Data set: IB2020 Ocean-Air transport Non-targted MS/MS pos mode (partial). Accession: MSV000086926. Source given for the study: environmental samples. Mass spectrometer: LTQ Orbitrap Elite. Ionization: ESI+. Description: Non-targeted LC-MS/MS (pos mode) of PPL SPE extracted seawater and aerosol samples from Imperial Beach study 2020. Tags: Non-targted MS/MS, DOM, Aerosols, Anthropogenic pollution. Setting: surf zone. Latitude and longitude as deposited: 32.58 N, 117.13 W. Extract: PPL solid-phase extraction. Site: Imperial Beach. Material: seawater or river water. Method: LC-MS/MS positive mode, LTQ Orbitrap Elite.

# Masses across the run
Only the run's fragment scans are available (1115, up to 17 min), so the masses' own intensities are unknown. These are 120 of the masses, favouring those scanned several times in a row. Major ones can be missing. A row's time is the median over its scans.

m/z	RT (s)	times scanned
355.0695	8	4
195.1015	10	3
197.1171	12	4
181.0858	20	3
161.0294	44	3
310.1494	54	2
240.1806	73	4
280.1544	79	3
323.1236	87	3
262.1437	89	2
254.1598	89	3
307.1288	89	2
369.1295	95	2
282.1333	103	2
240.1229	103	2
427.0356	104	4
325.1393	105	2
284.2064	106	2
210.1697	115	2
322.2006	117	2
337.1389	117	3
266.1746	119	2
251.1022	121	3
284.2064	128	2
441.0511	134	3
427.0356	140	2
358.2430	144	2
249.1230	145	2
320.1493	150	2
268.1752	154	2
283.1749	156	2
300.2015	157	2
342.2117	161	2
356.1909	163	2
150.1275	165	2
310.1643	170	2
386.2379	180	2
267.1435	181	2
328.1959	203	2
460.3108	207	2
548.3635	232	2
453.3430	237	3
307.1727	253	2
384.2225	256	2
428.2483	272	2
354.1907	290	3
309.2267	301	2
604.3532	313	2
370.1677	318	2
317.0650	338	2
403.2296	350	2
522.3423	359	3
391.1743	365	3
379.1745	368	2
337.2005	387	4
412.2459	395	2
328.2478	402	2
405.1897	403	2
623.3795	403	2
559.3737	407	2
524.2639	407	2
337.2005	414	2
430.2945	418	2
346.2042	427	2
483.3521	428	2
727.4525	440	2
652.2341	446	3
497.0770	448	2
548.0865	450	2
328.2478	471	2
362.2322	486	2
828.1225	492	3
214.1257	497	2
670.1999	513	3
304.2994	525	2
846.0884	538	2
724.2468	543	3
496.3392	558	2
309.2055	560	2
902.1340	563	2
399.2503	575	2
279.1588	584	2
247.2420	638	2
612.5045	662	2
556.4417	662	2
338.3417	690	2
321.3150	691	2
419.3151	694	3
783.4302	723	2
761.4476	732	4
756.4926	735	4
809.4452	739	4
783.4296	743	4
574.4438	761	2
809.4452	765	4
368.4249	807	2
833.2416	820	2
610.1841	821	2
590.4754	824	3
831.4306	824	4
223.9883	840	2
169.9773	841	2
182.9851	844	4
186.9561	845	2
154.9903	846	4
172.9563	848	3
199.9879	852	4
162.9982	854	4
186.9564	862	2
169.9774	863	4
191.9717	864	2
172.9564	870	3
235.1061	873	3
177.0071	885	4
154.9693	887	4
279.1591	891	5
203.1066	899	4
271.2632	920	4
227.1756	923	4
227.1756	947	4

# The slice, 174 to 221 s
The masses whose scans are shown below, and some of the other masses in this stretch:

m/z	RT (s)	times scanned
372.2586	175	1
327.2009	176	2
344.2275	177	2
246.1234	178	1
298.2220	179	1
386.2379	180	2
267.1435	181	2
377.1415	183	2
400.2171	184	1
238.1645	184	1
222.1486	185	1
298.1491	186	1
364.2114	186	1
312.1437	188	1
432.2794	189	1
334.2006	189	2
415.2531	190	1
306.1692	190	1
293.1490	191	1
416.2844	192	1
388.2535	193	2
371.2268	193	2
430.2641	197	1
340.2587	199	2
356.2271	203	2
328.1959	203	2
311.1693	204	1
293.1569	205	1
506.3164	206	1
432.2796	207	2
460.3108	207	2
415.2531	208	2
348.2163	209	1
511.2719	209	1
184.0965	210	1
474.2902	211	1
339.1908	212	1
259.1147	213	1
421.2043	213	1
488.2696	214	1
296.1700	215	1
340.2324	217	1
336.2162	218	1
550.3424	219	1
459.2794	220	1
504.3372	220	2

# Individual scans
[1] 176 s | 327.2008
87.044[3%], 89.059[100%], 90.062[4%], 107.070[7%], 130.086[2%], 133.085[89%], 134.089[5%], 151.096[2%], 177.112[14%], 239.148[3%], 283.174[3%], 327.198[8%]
Composition C14H31O8+; not identified further.
Peak assignments: m/z 327.198 C14H31O8+ (precursor); m/z 177.112 C8H17O4+; m/z 133.085 C6H13O3+; m/z 107.070 C4H11O3+; m/z 89.059 C4H9O2+

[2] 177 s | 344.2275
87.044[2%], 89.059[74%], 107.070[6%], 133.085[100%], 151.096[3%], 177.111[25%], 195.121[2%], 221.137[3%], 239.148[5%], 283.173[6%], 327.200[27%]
heptaethylene glycol, OCCOCCOCCOCCOCCOCCOCCO; C14H30O8, [M+NH4]+. No standard was run.
Peak assignments: m/z 327.200 C14H31O8+ (NH3 lost); m/z 283.173 C12H27O7+ from *OCCOCCOCCOCCOCCOCCO; m/z 239.148 C10H23O6+ from *OCCOCCOCCOCCOCCO; m/z 177.111 C8H17O4+ from *CCOCCOCCOCCO; m/z 133.085 C6H13O3+ from *CCOCCOCCO; m/z 107.070 C4H11O3+ from *OCCOCCO; m/z 89.059 C4H9O2+ from *CCOCCO
Ranked candidates for C14H30O8 [M+NH4]+: heptaethylene glycol, OCCOCCOCCOCCOCCOCCOCCO (0.96); something else (0.04)

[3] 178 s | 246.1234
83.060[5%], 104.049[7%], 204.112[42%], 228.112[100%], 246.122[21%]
[M+H]+ of 4-Acetamidoantipyrine (C13H15N3O2); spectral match. CC(=O)Nc1c(C)n(C)n(-c2ccccc2)c1=O.
Peak assignments: m/z 246.122 C13H16N3O2+ (precursor); m/z 228.112 C13H14N3O+ (H2O lost); m/z 204.112 C11H14N3O+ (C2H2O lost); m/z 104.049 C7H6N+; m/z 83.060 C4H7N2+

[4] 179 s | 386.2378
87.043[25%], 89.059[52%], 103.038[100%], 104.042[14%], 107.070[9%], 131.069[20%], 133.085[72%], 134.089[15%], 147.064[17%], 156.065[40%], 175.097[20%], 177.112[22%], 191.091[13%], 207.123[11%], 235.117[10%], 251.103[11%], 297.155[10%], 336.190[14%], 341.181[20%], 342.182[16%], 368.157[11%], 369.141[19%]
Composition C16H36NO9+; not identified further.
Peak assignments: m/z 207.123 C9H19O5+; m/z 191.091 C8H15O5+; m/z 177.112 C8H17O4+; m/z 156.065 C7H10NO3+; m/z 147.064 C6H11O4+; m/z 133.085 C6H13O3+; m/z 131.069 C6H11O3+; m/z 107.070 C4H11O3+; m/z 103.038 C4H7O3+; m/z 89.059 C4H9O2+; m/z 87.043 C4H7O2+

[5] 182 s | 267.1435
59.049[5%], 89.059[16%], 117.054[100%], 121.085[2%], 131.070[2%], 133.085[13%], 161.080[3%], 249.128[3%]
Likely formula C11H22O7 ([M+H]+, ion C11H23O7+). Likely class: Carboxylic acids and derivatives.
Peak assignments: m/z 133.085 C6H13O3+; m/z 117.054 C5H9O3+; m/z 89.059 C4H9O2+; m/z 59.049 C3H7O+
Ranked candidates for C11H22O7 [M+H]+: COC(=O)COCCOCCOCCOCCO (0.37); something else (0.63)

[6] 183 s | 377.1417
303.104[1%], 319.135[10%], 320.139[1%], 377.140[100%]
Composition C14H26NaO10+; not identified further.
Peak assignments: m/z 377.140 C14H26NaO10+ (precursor); m/z 319.135 C12H24NaO8+ (C2H2O2 lost); m/z 303.104 C11H20NaO8+ (C3H6O2 lost)

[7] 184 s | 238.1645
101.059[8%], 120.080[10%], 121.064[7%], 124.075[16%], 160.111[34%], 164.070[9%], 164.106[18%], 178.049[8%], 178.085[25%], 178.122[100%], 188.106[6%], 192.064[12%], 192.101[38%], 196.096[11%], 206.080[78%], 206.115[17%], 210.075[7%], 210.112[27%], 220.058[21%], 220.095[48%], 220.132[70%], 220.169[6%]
Formula: undetermined. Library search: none.

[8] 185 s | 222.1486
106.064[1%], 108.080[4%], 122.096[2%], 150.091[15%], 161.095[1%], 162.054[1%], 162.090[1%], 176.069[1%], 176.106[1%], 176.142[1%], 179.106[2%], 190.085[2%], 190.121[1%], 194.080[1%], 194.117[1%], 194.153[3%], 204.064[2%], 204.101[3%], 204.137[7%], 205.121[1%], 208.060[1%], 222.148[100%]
Composition C13H20NO2+; not identified further.
Peak assignments: m/z 222.148 C13H20NO2+ (precursor); m/z 205.121 C13H17O2+ (NH3 lost); m/z 204.137 C13H18NO+ (H2O lost); m/z 194.153 C12H20NO+ (CO lost); m/z 194.117 C11H16NO2+ (C2H4 lost); m/z 190.121 C12H16NO+ (CH4O lost); m/z 179.106 C11H15O2+ (C2H5N lost); m/z 176.142 C12H18N+ (CH2O2 lost); m/z 176.106 C11H14NO+ (C2H6O lost); m/z 162.090 C10H12NO+ (C3H8O lost); m/z 161.095 C11H13O+ (C2H7NO lost); m/z 150.091 C9H12NO+ (C4H8O lost); m/z 122.096 C8H12N+; m/z 108.080 C7H10N+; m/z 106.064 C7H8N+

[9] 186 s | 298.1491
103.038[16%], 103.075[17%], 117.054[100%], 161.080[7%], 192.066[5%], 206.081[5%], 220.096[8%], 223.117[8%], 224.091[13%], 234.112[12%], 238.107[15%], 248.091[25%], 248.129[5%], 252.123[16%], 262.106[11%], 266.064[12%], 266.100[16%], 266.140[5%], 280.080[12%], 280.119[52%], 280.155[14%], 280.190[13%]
Tentative composition C11H24NO8+.

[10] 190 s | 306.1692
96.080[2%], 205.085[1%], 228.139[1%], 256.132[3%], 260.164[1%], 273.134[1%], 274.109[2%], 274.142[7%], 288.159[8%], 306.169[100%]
Likely formula C17H23NO4 ([M+H]+, ion C17H24NO4+).
Peak assignments: m/z 306.169 C17H24NO4+ (precursor); m/z 288.159 C17H22NO3+ (H2O lost); m/z 274.142 C16H20NO3+ (CH4O lost); m/z 256.132 C16H18NO2+; m/z 205.085 C12H13O3+; m/z 96.080 C6H10N+
Ranked candidates for C17H23NO4 [M+H]+: COC1CC=C2CCN3CCCC4(O)COC(=O)C=C4C23C1 (0.21); COC1CC=C2CCN3CCCC4(CO)OC(=O)C=C4C23C1 (0.06); CCC1=CC2CC3(OC(=O)C=C13)C1CCC(C(OC)OC)N21 (0.04); COC(=O)CCC1CC2=CC(=O)OC23CC1N1CCCCC13 (in silico) (0.03); something else (0.66)

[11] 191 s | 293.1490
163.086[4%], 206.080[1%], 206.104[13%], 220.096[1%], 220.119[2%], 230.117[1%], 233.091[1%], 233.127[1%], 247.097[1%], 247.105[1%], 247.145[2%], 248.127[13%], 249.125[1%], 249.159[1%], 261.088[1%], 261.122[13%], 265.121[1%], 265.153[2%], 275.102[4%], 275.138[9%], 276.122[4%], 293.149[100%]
Likely formula C15H20N2O4 ([M+H]+, ion C15H21N2O4+).
Peak assignments: m/z 293.149 C15H21N2O4+ (precursor); m/z 276.122 C15H18NO4+ (NH3 lost); m/z 275.138 C15H19N2O3+ (H2O lost); m/z 265.153 C14H21N2O3+ (CO lost); m/z 261.122 C14H17N2O3+ (CH4O lost); m/z 249.159 C14H21N2O2+ (CO2 lost); m/z 248.127 C14H18NO3+ (CH3NO lost); m/z 233.127 C13H17N2O2+ (C2H4O2 lost); m/z 233.091 C12H13N2O3+ (C3H8O lost); m/z 230.117 C14H16NO2+ (CH5NO2 lost); m/z 220.119 C12H16N2O2+•; m/z 220.096 C12H14NO3+ (C3H7NO lost); m/z 206.104 C11H14N2O2+•; m/z 206.080 C11H12NO3+ (C4H9NO lost); m/z 163.086 C9H11N2O+
Ranked candidates for C15H20N2O4 [M+H]+: Bripiodionen, CC(C)C1OC(=C2C(=O)C(CC(N)=O)N=C2O)C=CC1C (0.12); Epiderstatin, CC1CC(C)C(O)=NC1=CC(=O)CC1CC(=O)N=C(O)C1 (0.09); something else (0.79)

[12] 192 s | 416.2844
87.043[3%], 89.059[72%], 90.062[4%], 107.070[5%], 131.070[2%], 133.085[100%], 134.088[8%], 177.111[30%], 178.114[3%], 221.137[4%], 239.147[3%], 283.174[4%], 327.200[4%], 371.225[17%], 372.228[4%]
Likely formula C18H38O9 ([M+NH4]+, ion C18H42NO9+). Likely class: Organooxygen compounds.
Peak assignments: m/z 371.225 C16H35O9+ (C2H7N lost); m/z 327.200 C14H31O8+ (C4H11NO lost); m/z 177.111 C8H17O4+; m/z 133.085 C6H13O3+; m/z 107.070 C4H11O3+; m/z 89.059 C4H9O2+
Ranked candidates for C18H38O9 [M+NH4]+: 3,6,9,12,15,18,21,24-octaoxahexacosan-1-ol, CCOCCOCCOCCOCCOCCOCCOCCOCCO (0.41); something else (0.59)

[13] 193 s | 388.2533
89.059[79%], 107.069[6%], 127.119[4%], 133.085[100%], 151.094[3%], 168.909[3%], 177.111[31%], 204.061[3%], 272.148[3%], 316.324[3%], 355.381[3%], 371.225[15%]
Likely Octaethylene glycol, OCCOCCOCCOCCOCCOCCOCCOCCO (C16H34O9, [M+NH4]+). Likely class: Organooxygen compounds.
Peak assignments: m/z 177.111 C8H17O4+ from *CCOCCOCCOCCO; m/z 133.085 C6H13O3+ from *CCOCCOCCO; m/z 107.069 C4H11O3+ from *OCCOCCO; m/z 89.059 C4H9O2+ from *CCOCCO
Ranked candidates for C16H34O9 [M+NH4]+: Octaethylene glycol, OCCOCCOCCOCCOCCOCCOCCOCCO (0.89); something else (0.11)

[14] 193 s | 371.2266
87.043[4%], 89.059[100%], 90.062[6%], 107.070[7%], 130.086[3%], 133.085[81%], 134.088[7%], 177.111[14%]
Appears at about the same time as scan 13, and together they fit one molecule, C16H34O9, as [M+NH4]+ there and [M+H]+ here. The ion is then C16H35O9+.
Peak assignments: m/z 177.111 C8H17O4+; m/z 133.085 C6H13O3+; m/z 107.070 C4H11O3+; m/z 89.059 C4H9O2+; m/z 87.043 C4H7O2+

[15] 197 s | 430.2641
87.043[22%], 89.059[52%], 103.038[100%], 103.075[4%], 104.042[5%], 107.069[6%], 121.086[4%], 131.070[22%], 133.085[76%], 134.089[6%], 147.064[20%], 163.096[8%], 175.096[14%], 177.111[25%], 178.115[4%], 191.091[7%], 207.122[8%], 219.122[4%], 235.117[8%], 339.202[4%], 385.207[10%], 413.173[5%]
Likely formula C18H36O10 ([M+NH4]+, ion C18H40NO10+).
Peak assignments: m/z 235.117 C10H19O6+; m/z 219.122 C10H19O5+; m/z 207.122 C9H19O5+; m/z 191.091 C8H15O5+; m/z 177.111 C8H17O4+; m/z 175.096 C8H15O4+; m/z 163.096 C7H15O4+; m/z 147.064 C6H11O4+; m/z 133.085 C6H13O3+; m/z 131.070 C6H11O3+; m/z 121.086 C5H13O3+; m/z 107.069 C4H11O3+; m/z 103.038 C4H7O3+; m/z 89.059 C4H9O2+; m/z 87.043 C4H7O2+
Ranked candidates for C18H36O10 [M+NH4]+: CCOC(=O)COCCOCCOCCOCCOCCOCCOCCO (0.35); COC(=O)CCOCCOCCOCCOCCOCCOCCOCCO (0.13); something else (0.52)

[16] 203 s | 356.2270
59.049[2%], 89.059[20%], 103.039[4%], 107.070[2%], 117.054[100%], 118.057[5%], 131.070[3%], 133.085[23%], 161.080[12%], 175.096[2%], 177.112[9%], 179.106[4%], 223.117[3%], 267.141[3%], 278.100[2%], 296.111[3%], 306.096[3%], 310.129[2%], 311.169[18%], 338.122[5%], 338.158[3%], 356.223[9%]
Likely formula C15H30O8 ([M+NH4]+, ion C15H34NO8+).
Peak assignments: m/z 356.223 C15H34NO8+ (precursor); m/z 311.169 C13H27O8+ (C2H7N lost); m/z 177.112 C8H17O4+; m/z 161.080 C7H13O4+; m/z 133.085 C6H13O3+; m/z 117.054 C5H9O3+; m/z 89.059 C4H9O2+

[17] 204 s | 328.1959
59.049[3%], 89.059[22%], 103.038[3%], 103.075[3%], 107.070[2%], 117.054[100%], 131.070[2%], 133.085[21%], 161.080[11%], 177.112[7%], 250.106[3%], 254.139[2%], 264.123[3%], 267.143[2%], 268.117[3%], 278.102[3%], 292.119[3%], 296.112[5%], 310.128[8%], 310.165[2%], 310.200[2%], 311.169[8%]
Likely COC(=O)COCCOCCOCCOCCOCCO (C13H26O8, [M+NH4]+).
Peak assignments: m/z 311.169 C13H27O8+ (NH3 lost); m/z 177.112 C8H17O4+ from *CCOCCOCCOCCO; m/z 161.080 C7H13O4+; m/z 133.085 C6H13O3+ from *CCOCCOCCO; m/z 117.054 C5H9O3+; m/z 89.059 C4H9O2+ from *CCOCCO
Ranked candidates for C13H26O8 [M+NH4]+: COC(=O)COCCOCCOCCOCCOCCO (0.71); something else (0.29)

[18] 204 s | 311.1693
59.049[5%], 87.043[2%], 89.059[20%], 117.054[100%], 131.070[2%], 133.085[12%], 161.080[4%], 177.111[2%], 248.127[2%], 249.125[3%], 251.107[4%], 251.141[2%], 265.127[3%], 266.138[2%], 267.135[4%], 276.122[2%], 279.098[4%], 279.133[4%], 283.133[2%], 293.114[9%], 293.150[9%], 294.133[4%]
Elutes with scan 17, and together they fit one molecule, C13H26O8, as [M+NH4]+ there and [M+H]+ here. The ion is then C13H27O8+.
Peak assignments: m/z 161.080 C7H13O4+; m/z 133.085 C6H13O3+; m/z 117.054 C5H9O3+; m/z 89.059 C4H9O2+; m/z 59.049 C3H7O+
Ranked candidates for C13H26O8 [M+H]+: COC(=O)COCCOCCOCCOCCOCCO (0.38); something else (0.62)

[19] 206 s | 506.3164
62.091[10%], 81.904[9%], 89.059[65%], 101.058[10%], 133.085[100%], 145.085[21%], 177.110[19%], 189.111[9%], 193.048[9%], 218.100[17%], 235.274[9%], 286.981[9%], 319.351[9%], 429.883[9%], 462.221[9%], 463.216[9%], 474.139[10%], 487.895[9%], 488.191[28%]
Tentative composition C21H48NO12+. This ion alone may not settle the call.
Peak assignments: m/z 218.100 C9H16NO5+; m/z 193.048 C10H9O4+; m/z 189.111 C9H17O4+; m/z 177.110 C8H17O4+; m/z 145.085 C7H13O3+; m/z 133.085 C6H13O3+; m/z 101.058 C5H9O2+; m/z 89.059 C4H9O2+

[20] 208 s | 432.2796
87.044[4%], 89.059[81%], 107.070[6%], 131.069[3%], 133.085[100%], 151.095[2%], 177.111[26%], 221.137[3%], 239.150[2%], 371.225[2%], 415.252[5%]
Likely Nonaethylene glycol, OCCOCCOCCOCCOCCOCCOCCOCCOCCO (C18H38O10, [M+NH4]+).
Peak assignments: m/z 415.252 C18H39O10+ (NH3 lost); m/z 177.111 C8H17O4+ from *CCOCCOCCOCCO; m/z 133.085 C6H13O3+ from *CCOCCOCCO; m/z 107.070 C4H11O3+ from *OCCOCCO; m/z 89.059 C4H9O2+ from *CCOCCO; m/z 87.044 C4H7O2+
Ranked candidates for C18H38O10 [M+NH4]+: Nonaethylene glycol, OCCOCCOCCOCCOCCOCCOCCOCCOCCO (0.88); something else (0.12)

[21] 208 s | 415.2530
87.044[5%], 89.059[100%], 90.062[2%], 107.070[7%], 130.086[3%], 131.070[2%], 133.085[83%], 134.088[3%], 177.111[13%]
Elutes with scan 20, and together they fit one molecule, C18H38O10, as [M+NH4]+ there and [M+H]+ here. Formula C18H38O10, ion [M+H]+. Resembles Nonaethylene glycol (OCCOCCOCCOCCOCCOCCOCCOCCOCCO) but not peak for peak; possibly an isomer.
Peak assignments: m/z 177.111 C8H17O4+; m/z 133.085 C6H13O3+; m/z 131.070 C6H11O3+; m/z 107.070 C4H11O3+; m/z 89.059 C4H9O2+; m/z 87.044 C4H7O2+

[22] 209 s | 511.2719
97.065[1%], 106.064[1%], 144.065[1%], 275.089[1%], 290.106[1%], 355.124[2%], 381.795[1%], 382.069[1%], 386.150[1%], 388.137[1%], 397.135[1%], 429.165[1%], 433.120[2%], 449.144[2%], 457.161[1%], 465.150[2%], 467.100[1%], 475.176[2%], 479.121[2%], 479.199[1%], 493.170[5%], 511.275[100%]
By mass alone: 144.065 C6H10NO3+, 106.064 C7H8N+. Formula: undetermined. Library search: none.

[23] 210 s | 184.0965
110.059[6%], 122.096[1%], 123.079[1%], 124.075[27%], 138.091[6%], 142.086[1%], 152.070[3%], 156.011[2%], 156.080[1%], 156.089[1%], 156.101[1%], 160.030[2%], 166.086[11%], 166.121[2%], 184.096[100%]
Composition C9H14NO3+; not identified further.
Peak assignments: m/z 184.096 C9H14NO3+ (precursor); m/z 166.086 C9H12NO2+ (H2O lost); m/z 152.070 C8H10NO2+ (CH4O lost); m/z 142.086 C7H12NO2+ (C2H2O lost); m/z 138.091 C8H12NO+ (CH2O2 lost); m/z 124.075 C7H10NO+ (C2H4O2 lost); m/z 110.059 C6H8NO+ (C3H6O2 lost)

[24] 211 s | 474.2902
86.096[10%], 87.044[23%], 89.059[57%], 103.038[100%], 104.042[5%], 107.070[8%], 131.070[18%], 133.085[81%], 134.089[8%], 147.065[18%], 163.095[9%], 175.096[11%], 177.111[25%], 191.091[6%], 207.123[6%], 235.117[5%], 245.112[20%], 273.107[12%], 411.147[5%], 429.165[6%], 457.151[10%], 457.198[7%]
Likely formula C20H40O11 ([M+NH4]+, ion C20H44NO11+).
Peak assignments: m/z 235.117 C10H19O6+; m/z 207.123 C9H19O5+; m/z 191.091 C8H15O5+; m/z 177.111 C8H17O4+; m/z 175.096 C8H15O4+; m/z 163.095 C7H15O4+; m/z 147.065 C6H11O4+; m/z 133.085 C6H13O3+; m/z 131.070 C6H11O3+; m/z 107.070 C4H11O3+; m/z 103.038 C4H7O3+; m/z 89.059 C4H9O2+; m/z 87.044 C4H7O2+
Ranked candidates for C20H40O11 [M+NH4]+: CCOC(=O)COCCOCCOCCOCCOCCOCCOCCOCCO (in silico) (0.19); something else (0.81)

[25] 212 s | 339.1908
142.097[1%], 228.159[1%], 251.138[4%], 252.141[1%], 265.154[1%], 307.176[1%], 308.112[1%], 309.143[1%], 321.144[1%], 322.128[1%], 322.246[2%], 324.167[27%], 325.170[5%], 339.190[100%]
Formula candidates: C17H27N2O5+ 0.76. If right, neutral C17H26N2O5, [M+H]+. Assuming C17H27N2O5+: fragments: 265.154 C14H21N2O3+, 251.138 C13H19N2O3+. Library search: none.

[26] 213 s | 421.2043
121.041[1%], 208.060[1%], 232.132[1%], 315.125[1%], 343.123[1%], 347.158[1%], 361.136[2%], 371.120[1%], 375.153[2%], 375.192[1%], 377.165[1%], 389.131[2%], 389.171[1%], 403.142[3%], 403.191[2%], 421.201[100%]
Composition C17H34NaO10+; not identified further. This ion alone may not settle the call.

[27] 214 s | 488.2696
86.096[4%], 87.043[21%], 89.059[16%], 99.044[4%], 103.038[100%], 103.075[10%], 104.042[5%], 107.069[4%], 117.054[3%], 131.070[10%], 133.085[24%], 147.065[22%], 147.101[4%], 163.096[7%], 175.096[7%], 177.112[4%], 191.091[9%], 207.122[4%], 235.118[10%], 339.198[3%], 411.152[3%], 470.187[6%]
Likely formula C20H38O12 ([M+NH4]+, ion C20H42NO12+).
Peak assignments: m/z 191.091 C8H15O5+; m/z 177.112 C8H17O4+; m/z 175.096 C8H15O4+; m/z 163.096 C7H15O4+; m/z 147.101 C7H15O3+; m/z 147.065 C6H11O4+; m/z 133.085 C6H13O3+; m/z 131.070 C6H11O3+; m/z 103.075 C5H11O2+; m/z 103.038 C4H7O3+; m/z 89.059 C4H9O2+; m/z 87.043 C4H7O2+
Ranked candidates for C20H38O12 [M+NH4]+: CCOC(=O)COCCOCCOCCOCCOCCOCCOCCOCC(=O)O (in silico) (0.15); COC(=O)CCOCCOCCOCCOCCOCCOCCOCCOCC(=O)O (0.13); COC(=O)COCCOCCOCCOCCOCCOCCOCCOCC(=O)OC (0.04); CC(=O)OCCOCCOCCOCCOCCOCCOCCOCCOCC(=O)O (0.03); something else (0.65)

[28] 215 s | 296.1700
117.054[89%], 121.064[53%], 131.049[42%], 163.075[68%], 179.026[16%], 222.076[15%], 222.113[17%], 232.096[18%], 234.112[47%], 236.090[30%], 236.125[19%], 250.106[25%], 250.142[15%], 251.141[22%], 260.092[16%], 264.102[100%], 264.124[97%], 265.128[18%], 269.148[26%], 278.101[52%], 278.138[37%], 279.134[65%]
By mass alone: 117.054 C5H9O3+. Formula: undetermined. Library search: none.

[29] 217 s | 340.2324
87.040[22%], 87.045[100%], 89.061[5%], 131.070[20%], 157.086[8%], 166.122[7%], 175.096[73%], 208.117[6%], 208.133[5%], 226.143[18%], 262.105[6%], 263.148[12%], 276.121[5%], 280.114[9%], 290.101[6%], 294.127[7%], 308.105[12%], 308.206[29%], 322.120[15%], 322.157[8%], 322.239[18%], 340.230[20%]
Tentative composition C15H34NO7+. This scan alone may not settle the call.

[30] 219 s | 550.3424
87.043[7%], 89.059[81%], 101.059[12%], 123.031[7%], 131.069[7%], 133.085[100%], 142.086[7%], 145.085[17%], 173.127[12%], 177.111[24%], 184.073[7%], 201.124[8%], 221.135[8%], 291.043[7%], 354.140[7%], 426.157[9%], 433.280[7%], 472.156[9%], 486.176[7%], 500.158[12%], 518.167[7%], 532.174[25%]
[M+NH4]+ of C23H48O13; a weak lead is OCCOCCOCCOCC(COCCOCCO)(COCCOCCO)COCCOCCO or something close to it.
Peak assignments: m/z 177.111 C8H17O4+; m/z 145.085 C7H13O3+; m/z 133.085 C6H13O3+; m/z 131.069 C6H11O3+; m/z 101.059 C5H9O2+; m/z 89.059 C4H9O2+; m/z 87.043 C4H7O2+

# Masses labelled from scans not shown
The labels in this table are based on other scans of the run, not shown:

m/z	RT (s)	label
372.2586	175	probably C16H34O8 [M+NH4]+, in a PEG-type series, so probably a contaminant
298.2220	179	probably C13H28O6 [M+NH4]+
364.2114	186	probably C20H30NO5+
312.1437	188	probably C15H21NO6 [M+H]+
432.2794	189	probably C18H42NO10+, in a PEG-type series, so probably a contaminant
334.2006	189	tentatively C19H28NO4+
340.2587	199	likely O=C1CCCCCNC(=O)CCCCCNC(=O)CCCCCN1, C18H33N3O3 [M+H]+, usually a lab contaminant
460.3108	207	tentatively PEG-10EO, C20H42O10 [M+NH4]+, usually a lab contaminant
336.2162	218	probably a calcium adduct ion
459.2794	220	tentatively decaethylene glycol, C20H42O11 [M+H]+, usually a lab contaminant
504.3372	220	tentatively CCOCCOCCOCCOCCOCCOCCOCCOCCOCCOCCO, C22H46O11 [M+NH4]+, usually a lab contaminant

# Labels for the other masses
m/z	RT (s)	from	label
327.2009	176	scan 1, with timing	probably [M+H]+ of the molecule that gives 344.2275 (heptaethylene glycol), usually a lab contaminant
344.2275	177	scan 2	heptaethylene glycol, C14H30O8 [M+NH4]+, usually a lab contaminant
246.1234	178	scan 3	putatively 4-Acetamidoantipyrine, C13H15N3O2 [M+H]+
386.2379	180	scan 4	C16H36NO9+, in a PEG-type series, so probably a contaminant
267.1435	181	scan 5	probably C11H22O7 [M+H]+
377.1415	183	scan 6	C14H26NaO10+
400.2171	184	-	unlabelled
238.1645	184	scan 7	unlabelled
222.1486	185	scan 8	C13H20NO2+
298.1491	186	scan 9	tentatively C11H24NO8+
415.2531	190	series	likely a PEG-type polymer or detergent, one of a series with steps of C2H4O
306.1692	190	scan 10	probably C17H23NO4 [M+H]+
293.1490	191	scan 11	probably C15H20N2O4 [M+H]+
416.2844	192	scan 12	probably C18H38O9 [M+NH4]+, in a PEG-type series, so probably a contaminant
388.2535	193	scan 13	likely Octaethylene glycol, C16H34O9 [M+NH4]+, usually a lab contaminant
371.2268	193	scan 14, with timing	probably [M+H]+ of the molecule that gives 388.2535 (likely Octaethylene glycol), usually a lab contaminant
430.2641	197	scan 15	probably C18H36O10 [M+NH4]+, in a PEG-type series, so probably a contaminant
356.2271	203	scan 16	probably C15H30O8 [M+NH4]+
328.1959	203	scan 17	likely COC(=O)COCCOCCOCCOCCOCCO, C13H26O8 [M+NH4]+, usually a lab contaminant
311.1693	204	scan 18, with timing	probably [M+H]+ of the molecule that gives 328.1959 (likely COC(=O)COCCOCCOCCOCCOCCO), usually a lab contaminant
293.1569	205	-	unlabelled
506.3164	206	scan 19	tentatively C21H48NO12+
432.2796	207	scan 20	likely Nonaethylene glycol, C18H38O10 [M+NH4]+, usually a lab contaminant
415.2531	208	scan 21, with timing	probably [M+H]+ of the molecule that gives 432.2796 (likely Nonaethylene glycol), usually a lab contaminant
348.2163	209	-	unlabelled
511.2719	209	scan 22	unlabelled
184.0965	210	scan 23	C9H14NO3+
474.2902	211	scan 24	probably C20H40O11 [M+NH4]+, in a PEG-type series, so probably a contaminant
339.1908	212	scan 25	unlabelled
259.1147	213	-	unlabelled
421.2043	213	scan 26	probably C17H34NaO10+
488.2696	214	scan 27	probably C20H38O12 [M+NH4]+
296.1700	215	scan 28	unlabelled
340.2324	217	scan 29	tentatively C15H34NO7+
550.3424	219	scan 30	tentatively OCCOCCOCCOCC(COCCOCCO)(COCCOCCO)COCCOCCO or an isomer, C23H48O13 [M+NH4]+, usually a lab contaminant

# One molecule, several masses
- At 177 s, 2 masses probably come from one molecule, heptaethylene glycol (C14H30O8), usually a lab contaminant: 344.2275 [M+NH4]+ and 327.2009 [M+H]+.
- At 193 s, 2 masses probably come from one molecule, likely Octaethylene glycol (C16H34O9), usually a lab contaminant: 388.2535 [M+NH4]+ and 371.2268 [M+H]+.
- At 203 s, 2 masses probably come from one molecule, likely COC(=O)COCCOCCOCCOCCOCCO (C13H26O8), usually a lab contaminant: 328.1959 [M+NH4]+ and 311.1693 [M+H]+.
- At 207 s, 2 masses probably come from one molecule, likely Nonaethylene glycol (C18H38O10), usually a lab contaminant: 432.2796 [M+NH4]+ and 415.2531 [M+H]+.